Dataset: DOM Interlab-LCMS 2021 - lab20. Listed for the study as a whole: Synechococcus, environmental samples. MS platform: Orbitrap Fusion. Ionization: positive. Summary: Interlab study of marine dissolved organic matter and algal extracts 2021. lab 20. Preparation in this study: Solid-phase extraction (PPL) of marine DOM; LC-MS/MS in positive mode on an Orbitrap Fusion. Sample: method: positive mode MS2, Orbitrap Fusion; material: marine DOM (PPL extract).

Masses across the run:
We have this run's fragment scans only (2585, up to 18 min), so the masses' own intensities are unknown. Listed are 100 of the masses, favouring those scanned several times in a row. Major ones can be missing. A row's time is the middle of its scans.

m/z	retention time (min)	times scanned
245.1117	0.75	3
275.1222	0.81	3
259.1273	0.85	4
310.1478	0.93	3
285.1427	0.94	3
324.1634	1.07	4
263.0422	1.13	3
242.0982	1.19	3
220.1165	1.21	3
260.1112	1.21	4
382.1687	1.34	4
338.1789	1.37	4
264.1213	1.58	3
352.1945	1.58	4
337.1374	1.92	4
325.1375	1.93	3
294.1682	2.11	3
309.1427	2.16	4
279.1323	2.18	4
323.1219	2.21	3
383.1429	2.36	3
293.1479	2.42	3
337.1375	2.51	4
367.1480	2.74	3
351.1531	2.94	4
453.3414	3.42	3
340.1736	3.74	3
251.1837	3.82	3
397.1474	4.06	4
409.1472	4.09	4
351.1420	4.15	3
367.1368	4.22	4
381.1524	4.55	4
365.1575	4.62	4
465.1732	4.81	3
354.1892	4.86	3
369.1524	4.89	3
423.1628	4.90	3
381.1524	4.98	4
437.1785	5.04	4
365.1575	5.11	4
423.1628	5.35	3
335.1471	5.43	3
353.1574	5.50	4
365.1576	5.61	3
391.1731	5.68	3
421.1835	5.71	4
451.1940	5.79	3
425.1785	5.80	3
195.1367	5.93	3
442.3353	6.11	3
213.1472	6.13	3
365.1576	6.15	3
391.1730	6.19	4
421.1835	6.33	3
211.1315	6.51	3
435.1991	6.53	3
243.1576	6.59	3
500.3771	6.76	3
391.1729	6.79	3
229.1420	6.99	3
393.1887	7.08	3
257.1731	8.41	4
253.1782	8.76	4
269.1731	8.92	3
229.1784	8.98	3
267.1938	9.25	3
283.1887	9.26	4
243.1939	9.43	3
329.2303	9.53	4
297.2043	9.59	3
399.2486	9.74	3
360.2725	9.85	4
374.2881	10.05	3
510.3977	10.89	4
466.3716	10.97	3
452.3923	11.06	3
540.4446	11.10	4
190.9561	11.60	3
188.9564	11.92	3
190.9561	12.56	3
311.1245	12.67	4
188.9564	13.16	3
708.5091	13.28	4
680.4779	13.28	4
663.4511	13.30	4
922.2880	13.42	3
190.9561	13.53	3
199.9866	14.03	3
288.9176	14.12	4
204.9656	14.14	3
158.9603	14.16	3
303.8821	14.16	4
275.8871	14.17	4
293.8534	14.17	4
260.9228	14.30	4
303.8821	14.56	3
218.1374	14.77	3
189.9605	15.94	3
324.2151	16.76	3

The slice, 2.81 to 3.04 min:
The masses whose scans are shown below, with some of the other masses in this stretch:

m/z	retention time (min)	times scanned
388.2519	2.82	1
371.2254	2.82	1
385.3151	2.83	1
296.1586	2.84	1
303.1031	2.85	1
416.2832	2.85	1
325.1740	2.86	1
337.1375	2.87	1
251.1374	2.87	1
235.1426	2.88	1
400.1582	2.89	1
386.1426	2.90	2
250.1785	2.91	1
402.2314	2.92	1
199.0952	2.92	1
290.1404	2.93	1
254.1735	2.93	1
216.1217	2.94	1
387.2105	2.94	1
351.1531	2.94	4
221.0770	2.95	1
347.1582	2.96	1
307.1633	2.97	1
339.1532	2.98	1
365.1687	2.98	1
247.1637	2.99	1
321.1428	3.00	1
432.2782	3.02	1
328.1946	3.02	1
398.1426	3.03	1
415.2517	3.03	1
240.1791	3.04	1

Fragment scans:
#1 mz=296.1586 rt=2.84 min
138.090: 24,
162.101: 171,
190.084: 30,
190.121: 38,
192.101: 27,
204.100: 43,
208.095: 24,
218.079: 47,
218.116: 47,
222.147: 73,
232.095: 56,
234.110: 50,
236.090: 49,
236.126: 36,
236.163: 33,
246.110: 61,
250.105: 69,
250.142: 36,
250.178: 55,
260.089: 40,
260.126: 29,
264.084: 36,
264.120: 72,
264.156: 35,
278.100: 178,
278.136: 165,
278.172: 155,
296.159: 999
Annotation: Best ion formula, uncertain: C14H22N3O4+. Another ion of the same compound would help confirm this.
Peaks:
- m/z 296.159 C14H22N3O4+ (precursor)
- m/z 250.105 C13H16NO4+ loss of CH6N2
- m/z 236.126 C13H18NO3+ loss of CH4N2O
- m/z 236.090 C12H14NO4+ loss of C2H8N2
- m/z 234.110 C13H16NO3+ loss of CH6N2O
- m/z 232.095 C13H14NO3+
- m/z 222.147 C13H20NO2+ loss of CH2N2O2
- m/z 218.116 C13H16NO2+ loss of CH6N2O2
- m/z 218.079 C12H12NO3+
- m/z 208.095 C11H14NO3+ loss of C3H8N2O
- m/z 204.100 C12H14NO2+ loss of C2H8N2O2
- m/z 192.101 C11H14NO2+ loss of C3H8N2O2
- m/z 190.121 C12H16NO+ loss of C2H6N2O3
- m/z 190.084 C11H12NO2+ loss of C3H10N2O2
- m/z 162.101 C9H12N3+ loss of C5H10O4
- m/z 138.090 C8H12NO+ loss of C6H10N2O3

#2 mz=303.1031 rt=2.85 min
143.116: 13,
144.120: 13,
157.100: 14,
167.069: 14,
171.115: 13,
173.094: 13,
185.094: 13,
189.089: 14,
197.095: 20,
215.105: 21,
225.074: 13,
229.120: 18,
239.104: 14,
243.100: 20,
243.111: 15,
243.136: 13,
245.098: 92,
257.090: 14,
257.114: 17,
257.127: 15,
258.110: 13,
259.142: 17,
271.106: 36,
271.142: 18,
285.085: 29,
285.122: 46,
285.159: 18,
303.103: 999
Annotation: By mass alone: 171.115 C13H15+, 167.069 C9H11O3+, 157.100 C12H13+.

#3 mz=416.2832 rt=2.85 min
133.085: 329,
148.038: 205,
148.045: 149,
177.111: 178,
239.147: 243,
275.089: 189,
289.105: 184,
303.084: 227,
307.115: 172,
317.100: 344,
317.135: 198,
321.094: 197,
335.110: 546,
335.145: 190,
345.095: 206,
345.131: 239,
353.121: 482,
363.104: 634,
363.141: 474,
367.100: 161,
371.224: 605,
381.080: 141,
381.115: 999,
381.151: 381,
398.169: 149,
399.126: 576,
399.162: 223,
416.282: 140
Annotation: Ion formula C18H42NO9+; adduct and structure open. This scan alone may not settle the call. Some main peaks are unassigned, so the spectrum may be mixed.

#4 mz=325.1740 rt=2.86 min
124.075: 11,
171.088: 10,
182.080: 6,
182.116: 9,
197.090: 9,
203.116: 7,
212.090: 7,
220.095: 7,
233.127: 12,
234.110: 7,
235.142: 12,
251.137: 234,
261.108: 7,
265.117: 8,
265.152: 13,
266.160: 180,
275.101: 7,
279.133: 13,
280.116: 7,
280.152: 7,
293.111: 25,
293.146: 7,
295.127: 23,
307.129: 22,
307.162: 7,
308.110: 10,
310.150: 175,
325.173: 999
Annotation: C16H25N2O5+; most likely C16H24N2O5 as [M+H]+. No structure assigned.
Chance of each structure for C16H24N2O5 [M+H]+:
- COC1=C(NC2=CCCCC2)CC(O)(CO)CC1=NCC(=O)O (in silico): 0.15
- not listed: 0.85
Peaks:
- m/z 325.173 C16H25N2O5+ (precursor)
- m/z 310.150 C15H22N2O5+•
- m/z 295.127 C14H19N2O5+ loss of C2H6
- m/z 266.160 C14H22N2O3+•
- m/z 265.152 C14H21N2O3+ loss of C2H4O2
- m/z 251.137 C13H19N2O3+ loss of C3H6O2
- m/z 235.142 C13H19N2O2+ loss of C3H6O3
- m/z 233.127 C13H17N2O2+ loss of C3H8O3
- m/z 124.075 C7H10NO+

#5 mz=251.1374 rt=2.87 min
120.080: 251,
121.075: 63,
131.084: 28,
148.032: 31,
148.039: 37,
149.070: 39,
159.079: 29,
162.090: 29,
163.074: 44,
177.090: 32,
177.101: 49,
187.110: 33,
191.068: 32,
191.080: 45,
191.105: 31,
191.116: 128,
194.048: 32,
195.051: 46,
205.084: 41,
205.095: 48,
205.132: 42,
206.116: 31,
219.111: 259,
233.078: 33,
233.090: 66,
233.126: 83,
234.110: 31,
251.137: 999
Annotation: Best ion formula, uncertain: C13H19N2O3+. This spectrum alone may not be enough to confirm it.
Peaks:
- m/z 251.137 C13H19N2O3+ (precursor)
- m/z 234.110 C13H16NO3+ loss of NH3
- m/z 233.126 C13H17N2O2+ loss of H2O
- m/z 219.111 C12H15N2O2+ loss of CH4O
- m/z 206.116 C12H16NO2+ loss of CH3NO
- m/z 205.132 C12H17N2O+ loss of CH2O2
- m/z 205.095 C11H13N2O2+ loss of C2H6O
- m/z 205.084 C12H13O3+ loss of CH6N2
- m/z 191.116 C11H15N2O+ loss of C2H4O2
- m/z 191.105 C12H15O2+ loss of CH4N2O
- m/z 191.080 C10H11N2O2+ loss of C3H8O
- m/z 191.068 C11H11O3+ loss of C2H8N2
- m/z 177.101 C10H13N2O+ loss of C3H6O2
- m/z 177.090 C11H13O2+ loss of C2H6N2O
- m/z 163.074 C10H11O2+ loss of C3H8N2O
- m/z 162.090 C10H12NO+ loss of C3H7NO2
- m/z 159.079 C11H11O+ loss of C2H8N2O2
- m/z 149.070 C8H9N2O+ loss of C5H10O2
- m/z 131.084 C10H11+ loss of C3H8N2O3
- m/z 121.075 C7H9N2+ loss of C6H10O3
- m/z 120.080 C8H10N+ loss of C5H9NO3

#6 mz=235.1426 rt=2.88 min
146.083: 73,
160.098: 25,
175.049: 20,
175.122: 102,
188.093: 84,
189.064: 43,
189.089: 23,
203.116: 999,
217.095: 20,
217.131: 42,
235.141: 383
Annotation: C13H19N2O2+; most likely C13H18N2O2 as [M+H]+. No structure assigned.
Peaks:
- m/z 235.141 C13H19N2O2+ (precursor)
- m/z 217.131 C13H17N2O+ loss of H2O
- m/z 203.116 C12H15N2O+ loss of CH4O
- m/z 175.122 C11H15N2+ loss of C2H4O2

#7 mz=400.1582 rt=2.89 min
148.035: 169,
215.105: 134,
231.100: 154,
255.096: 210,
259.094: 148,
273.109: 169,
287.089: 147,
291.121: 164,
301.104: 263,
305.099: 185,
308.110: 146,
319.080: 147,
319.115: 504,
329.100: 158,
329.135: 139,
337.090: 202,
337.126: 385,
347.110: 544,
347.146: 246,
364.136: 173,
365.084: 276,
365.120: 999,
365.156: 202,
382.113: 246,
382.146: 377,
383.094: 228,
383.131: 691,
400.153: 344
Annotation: Ion formula C18H26NO9+; adduct and structure open.
Peaks:
- m/z 400.153 C18H26NO9+ (precursor)
- m/z 383.131 C18H23O9+ loss of NH3
- m/z 382.146 C18H24NO8+ loss of H2O
- m/z 365.120 C18H21O8+ loss of H2O + NH3
- m/z 364.136 C18H22NO7+ loss of 2 H2O
- m/z 347.110 C18H19O7+ loss of 2 H2O + NH3
- m/z 337.126 C17H21O7+ loss of CH5NO2
- m/z 337.090 C16H17O8+
- m/z 329.100 C18H17O6+
- m/z 319.115 C17H19O6+
- m/z 308.110 C15H18NO6+ loss of C3H8O3
- m/z 305.099 C16H17O6+
- m/z 301.104 C17H17O5+
- m/z 291.121 C16H19O5+ loss of C2H7NO4
- m/z 287.089 C16H15O5+
- m/z 273.109 C16H17O4+
- m/z 259.094 C15H15O4+
- m/z 231.100 C14H15O3+ loss of C4H11NO6
- m/z 215.105 C14H15O2+ loss of C4H11NO7

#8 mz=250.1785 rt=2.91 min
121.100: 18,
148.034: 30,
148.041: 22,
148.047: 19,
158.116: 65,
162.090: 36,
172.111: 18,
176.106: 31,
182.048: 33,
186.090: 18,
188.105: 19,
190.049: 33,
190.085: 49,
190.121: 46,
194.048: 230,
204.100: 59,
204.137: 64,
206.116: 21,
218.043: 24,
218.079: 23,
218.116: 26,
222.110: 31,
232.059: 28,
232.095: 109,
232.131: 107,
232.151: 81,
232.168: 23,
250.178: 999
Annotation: Best ion formula, uncertain: C15H24NO2+.

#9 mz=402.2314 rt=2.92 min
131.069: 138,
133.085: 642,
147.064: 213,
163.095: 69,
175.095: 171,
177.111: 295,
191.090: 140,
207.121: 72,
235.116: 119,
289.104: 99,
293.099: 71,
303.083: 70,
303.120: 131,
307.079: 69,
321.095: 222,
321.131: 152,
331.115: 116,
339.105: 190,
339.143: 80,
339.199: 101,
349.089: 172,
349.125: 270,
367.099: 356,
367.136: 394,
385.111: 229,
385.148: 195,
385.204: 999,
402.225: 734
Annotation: Mass differences fit NH3 to 385.204. By mass alone: 163.095 C7H15O4+, 147.064 C6H11O4+, 133.085 C6H13O3+, 131.069 C6H11O3+. Possible markers: 133.085 (polyethylene glycol unit).

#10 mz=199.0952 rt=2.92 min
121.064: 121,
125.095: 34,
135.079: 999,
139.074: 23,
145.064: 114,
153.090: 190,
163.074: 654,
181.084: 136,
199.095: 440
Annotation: Ion formula C10H15O4+; adduct and structure open. This scan alone may not settle the call.
Peaks:
- m/z 199.095 C10H15O4+ (precursor)
- m/z 181.084 C10H13O3+ loss of H2O
- m/z 163.074 C10H11O2+ loss of 2 H2O
- m/z 153.090 C9H13O2+ loss of CH2O2
- m/z 145.064 C10H9O+ loss of 3 H2O
- m/z 135.079 C9H11O+ loss of CH2O2 + H2O
- m/z 121.064 C8H9O+ loss of C2H6O3

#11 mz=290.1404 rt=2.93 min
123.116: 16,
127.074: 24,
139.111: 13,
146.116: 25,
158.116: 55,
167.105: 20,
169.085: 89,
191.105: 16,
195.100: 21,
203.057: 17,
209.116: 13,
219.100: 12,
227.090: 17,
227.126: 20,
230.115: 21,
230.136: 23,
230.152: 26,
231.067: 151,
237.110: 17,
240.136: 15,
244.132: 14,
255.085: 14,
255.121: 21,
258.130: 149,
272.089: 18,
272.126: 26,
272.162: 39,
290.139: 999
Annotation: Mass differences fit C3H9N to 231.067. By mass alone: 169.085 C9H13O3+, 167.105 C10H15O2+, 158.116 C8H16NO2+, 146.116 C7H16NO2+, 139.111 C9H15O+, 127.074 C7H11O2+, 123.116 C9H15+.

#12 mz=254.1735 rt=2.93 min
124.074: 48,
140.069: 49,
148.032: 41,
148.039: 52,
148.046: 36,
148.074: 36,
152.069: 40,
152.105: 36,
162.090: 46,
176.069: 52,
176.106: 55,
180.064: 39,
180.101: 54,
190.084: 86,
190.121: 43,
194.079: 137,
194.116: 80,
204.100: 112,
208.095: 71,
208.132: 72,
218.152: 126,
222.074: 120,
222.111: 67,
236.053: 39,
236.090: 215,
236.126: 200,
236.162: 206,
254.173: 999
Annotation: Best ion formula, uncertain: C14H24NO3+.

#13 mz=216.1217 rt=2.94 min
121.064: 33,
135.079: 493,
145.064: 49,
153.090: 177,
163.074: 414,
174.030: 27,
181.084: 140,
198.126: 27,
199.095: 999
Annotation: Ion formula C10H18NO4+; adduct and structure open.
Peaks:
- m/z 199.095 C10H15O4+ loss of NH3
- m/z 181.084 C10H13O3+ loss of H2O + NH3
- m/z 163.074 C10H11O2+ loss of 2 H2O + NH3
- m/z 153.090 C9H13O2+ loss of CH5NO2
- m/z 145.064 C10H9O+
- m/z 135.079 C9H11O+

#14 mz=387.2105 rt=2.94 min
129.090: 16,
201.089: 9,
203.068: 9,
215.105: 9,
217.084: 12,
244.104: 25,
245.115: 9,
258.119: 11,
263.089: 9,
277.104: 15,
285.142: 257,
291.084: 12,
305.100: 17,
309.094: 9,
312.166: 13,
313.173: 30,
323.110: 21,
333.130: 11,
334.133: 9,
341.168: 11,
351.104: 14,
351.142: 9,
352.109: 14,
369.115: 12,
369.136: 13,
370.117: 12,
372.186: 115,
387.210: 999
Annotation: Candidate ion formulas, none certain: C18H31N2O7+ 0.18. By mass alone: 129.090 C7H13O2+.

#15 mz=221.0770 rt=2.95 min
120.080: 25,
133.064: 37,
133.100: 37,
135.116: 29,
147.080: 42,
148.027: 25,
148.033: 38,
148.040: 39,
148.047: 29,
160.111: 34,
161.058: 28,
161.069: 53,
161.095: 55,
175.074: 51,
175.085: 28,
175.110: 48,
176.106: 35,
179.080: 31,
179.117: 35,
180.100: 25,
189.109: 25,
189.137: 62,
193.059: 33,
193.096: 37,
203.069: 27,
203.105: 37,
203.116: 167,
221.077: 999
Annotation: Not annotated.

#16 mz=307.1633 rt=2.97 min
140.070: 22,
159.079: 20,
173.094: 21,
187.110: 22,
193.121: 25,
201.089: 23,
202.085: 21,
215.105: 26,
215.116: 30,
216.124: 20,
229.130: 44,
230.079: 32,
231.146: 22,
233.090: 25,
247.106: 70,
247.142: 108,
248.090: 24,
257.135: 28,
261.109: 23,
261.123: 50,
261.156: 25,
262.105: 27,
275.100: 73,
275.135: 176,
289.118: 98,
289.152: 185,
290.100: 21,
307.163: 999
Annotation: C16H23N2O4+; most likely C16H22N2O4 as [M+H]+. No structure assigned.
Peaks:
- m/z 307.163 C16H23N2O4+ (precursor)
- m/z 289.152 C16H21N2O3+ loss of H2O
- m/z 262.105 C14H16NO4+ loss of C2H7N
- m/z 261.109 C15H17O4+ loss of CH6N2
- m/z 248.090 C13H14NO4+ loss of C3H9N
- m/z 247.142 C14H19N2O2+ loss of C2H4O2
- m/z 247.106 C13H15N2O3+ loss of C3H8O
- m/z 233.090 C12H13N2O3+ loss of C4H10O
- m/z 230.079 C13H12NO3+
- m/z 216.124 C13H16N2O+•
- m/z 215.116 C13H15N2O+ loss of C3H8O3
- m/z 215.105 C14H15O2+ loss of C2H8N2O2
- m/z 202.085 C12H12NO2+ loss of C4H11NO2
- m/z 201.089 C13H13O2+ loss of C3H10N2O2
- m/z 193.121 C12H17O2+ loss of C4H6N2O2
- m/z 187.110 C13H15O+ loss of C3H8N2O3
- m/z 173.094 C12H13O+ loss of C4H10N2O3
- m/z 159.079 C11H11O+ loss of C5H12N2O3
- m/z 140.070 C7H10NO2+ loss of C9H13NO2

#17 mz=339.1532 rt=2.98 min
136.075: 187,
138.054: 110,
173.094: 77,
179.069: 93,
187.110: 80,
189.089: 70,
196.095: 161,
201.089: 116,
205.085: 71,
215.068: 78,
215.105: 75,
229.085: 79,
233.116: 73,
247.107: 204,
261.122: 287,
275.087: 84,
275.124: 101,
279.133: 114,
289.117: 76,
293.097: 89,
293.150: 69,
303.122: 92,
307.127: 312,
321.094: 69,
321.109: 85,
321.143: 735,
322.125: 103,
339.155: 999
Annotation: Mass differences fit CH4O to 307.127, C8H13NO5 to 136.075. By mass alone: 138.054 C7H8NO2+, 136.075 C8H10NO+. Possible markers: 136.075 (tyrosine immonium).

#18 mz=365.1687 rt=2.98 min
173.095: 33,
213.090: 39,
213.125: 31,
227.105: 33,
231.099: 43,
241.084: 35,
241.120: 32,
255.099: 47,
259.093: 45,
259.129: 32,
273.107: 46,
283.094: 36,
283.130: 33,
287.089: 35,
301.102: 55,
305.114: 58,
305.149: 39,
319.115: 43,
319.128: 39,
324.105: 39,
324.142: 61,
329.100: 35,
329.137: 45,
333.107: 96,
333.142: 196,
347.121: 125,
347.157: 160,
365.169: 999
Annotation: Ion formula C18H25N2O6+; adduct and structure open. This scan alone may not settle the call.
Peaks:
- m/z 365.169 C18H25N2O6+ (precursor)
- m/z 347.157 C18H23N2O5+ loss of H2O
- m/z 333.142 C17H21N2O5+ loss of CH4O
- m/z 324.142 C16H22NO6+ loss of C2H3N
- m/z 319.115 C17H19O6+ loss of CH6N2
- m/z 287.089 C16H15O5+
- m/z 283.094 C17H15O4+
- m/z 255.099 C16H15O3+
- m/z 241.120 C16H17O2+ loss of C2H8N2O4
- m/z 241.084 C15H13O3+
- m/z 231.099 C14H15O3+ loss of C4H10N2O3
- m/z 227.105 C15H15O2+ loss of C3H10N2O4
- m/z 213.125 C15H17O+ loss of C3H8N2O5
- m/z 213.090 C14H13O2+ loss of C4H12N2O4
- m/z 173.095 C12H13O+ loss of C6H12N2O5

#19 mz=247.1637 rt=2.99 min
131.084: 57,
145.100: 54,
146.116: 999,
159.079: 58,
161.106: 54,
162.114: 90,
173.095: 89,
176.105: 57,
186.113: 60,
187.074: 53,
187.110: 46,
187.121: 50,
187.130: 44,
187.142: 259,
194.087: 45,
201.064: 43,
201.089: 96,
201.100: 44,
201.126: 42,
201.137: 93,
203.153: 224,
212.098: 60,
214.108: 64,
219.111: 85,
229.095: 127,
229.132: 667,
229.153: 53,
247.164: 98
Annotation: C11H23N2O4+; most likely C11H22N2O4 as [M+H]+. No structure assigned. Likely class: Carboxylic acids and derivatives.
Peaks:
- m/z 247.164 C11H23N2O4+ (precursor)
- m/z 229.153 C11H21N2O3+ loss of H2O
- m/z 187.142 C9H19N2O2+ loss of C2H4O2
- m/z 176.105 C11H14NO+
- m/z 161.106 C10H13N2+
- m/z 146.116 C7H16NO2+ loss of C4H7NO2
- m/z 131.084 C10H11+

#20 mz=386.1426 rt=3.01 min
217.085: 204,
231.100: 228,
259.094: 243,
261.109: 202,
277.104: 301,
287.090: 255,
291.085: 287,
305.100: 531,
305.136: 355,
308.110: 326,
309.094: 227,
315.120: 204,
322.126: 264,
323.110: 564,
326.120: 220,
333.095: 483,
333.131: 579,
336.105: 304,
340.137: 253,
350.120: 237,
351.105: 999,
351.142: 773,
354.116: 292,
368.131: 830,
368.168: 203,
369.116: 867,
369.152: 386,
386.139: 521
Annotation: Ion formula C17H24NO9+; adduct and structure open.
Peaks:
- m/z 386.139 C17H24NO9+ (precursor)
- m/z 369.116 C17H21O9+ loss of NH3
- m/z 368.131 C17H22NO8+ loss of H2O
- m/z 354.116 C16H20NO8+ loss of CH4O
- m/z 351.105 C17H19O8+ loss of H2O + NH3
- m/z 350.120 C17H20NO7+ loss of 2 H2O
- m/z 340.137 C16H22NO7+ loss of CH2O2
- m/z 336.105 C16H18NO7+
- m/z 333.095 C17H17O7+ loss of 2 H2O + NH3
- m/z 326.120 C15H20NO7+ loss of C2H4O2
- m/z 323.110 C16H19O7+ loss of CH5NO2
- m/z 322.126 C16H20NO6+ loss of CH2O2 + H2O
- m/z 309.094 C15H17O7+ loss of C2H7NO2
- m/z 308.110 C15H18NO6+ loss of C2H6O3
- m/z 305.100 C16H17O6+
- m/z 291.085 C15H15O6+
- m/z 287.090 C16H15O5+
- m/z 277.104 C15H17O5+ loss of C2H7NO4
- m/z 261.109 C15H17O4+ loss of C2H7NO5
- m/z 259.094 C15H15O4+
- m/z 231.100 C14H15O3+ loss of C3H9NO6
- m/z 217.085 C13H13O3+ loss of C4H11NO6

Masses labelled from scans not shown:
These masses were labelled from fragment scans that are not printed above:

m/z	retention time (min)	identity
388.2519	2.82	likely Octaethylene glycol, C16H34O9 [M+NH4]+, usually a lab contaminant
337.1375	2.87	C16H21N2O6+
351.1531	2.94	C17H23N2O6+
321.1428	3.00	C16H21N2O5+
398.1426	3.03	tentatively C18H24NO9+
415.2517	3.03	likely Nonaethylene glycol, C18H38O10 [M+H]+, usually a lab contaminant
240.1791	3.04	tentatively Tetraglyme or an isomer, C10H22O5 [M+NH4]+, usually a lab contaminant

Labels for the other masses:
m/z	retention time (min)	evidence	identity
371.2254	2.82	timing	probably [M+H]+ of the molecule that gives 388.2519 (likely Octaethylene glycol), usually a lab contaminant
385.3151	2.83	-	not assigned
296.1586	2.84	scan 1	tentatively C14H22N3O4+
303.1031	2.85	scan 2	not assigned
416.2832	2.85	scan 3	probably C18H42NO9+ (the spectrum may be mixed), in a PEG-type series, so probably a contaminant
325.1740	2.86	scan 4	probably C16H24N2O5 [M+H]+
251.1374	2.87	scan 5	tentatively C13H19N2O3+
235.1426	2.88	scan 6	probably C13H18N2O2 [M+H]+
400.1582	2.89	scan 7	C18H26NO9+
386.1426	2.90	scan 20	C17H24NO9+
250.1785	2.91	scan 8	tentatively C15H24NO2+
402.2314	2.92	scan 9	not assigned
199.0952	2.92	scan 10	probably C10H15O4+
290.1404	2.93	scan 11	not assigned
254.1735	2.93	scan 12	tentatively C14H24NO3+
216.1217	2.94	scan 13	C10H18NO4+
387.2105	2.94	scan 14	not assigned
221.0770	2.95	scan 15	not assigned
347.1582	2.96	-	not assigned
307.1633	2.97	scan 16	probably C16H22N2O4 [M+H]+
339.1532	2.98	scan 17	not assigned
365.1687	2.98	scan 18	probably C18H25N2O6+
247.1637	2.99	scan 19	probably C11H22N2O4 [M+H]+
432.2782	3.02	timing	probably [M+NH4]+ of the molecule that gives 415.2517 (likely Nonaethylene glycol), usually a lab contaminant
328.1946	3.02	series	likely an ethoxylated polymer, in a series with steps of C2H4O

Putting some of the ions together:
- At 2.82 min, 2 masses probably come from one molecule, likely Octaethylene glycol (C16H34O9), usually a lab contaminant: 388.2519 [M+NH4]+ and 371.2254 [M+H]+.
- At 3.03 min, 2 masses probably come from one molecule, likely Nonaethylene glycol (C18H38O10), usually a lab contaminant: 415.2517 [M+H]+ and 432.2782 [M+NH4]+.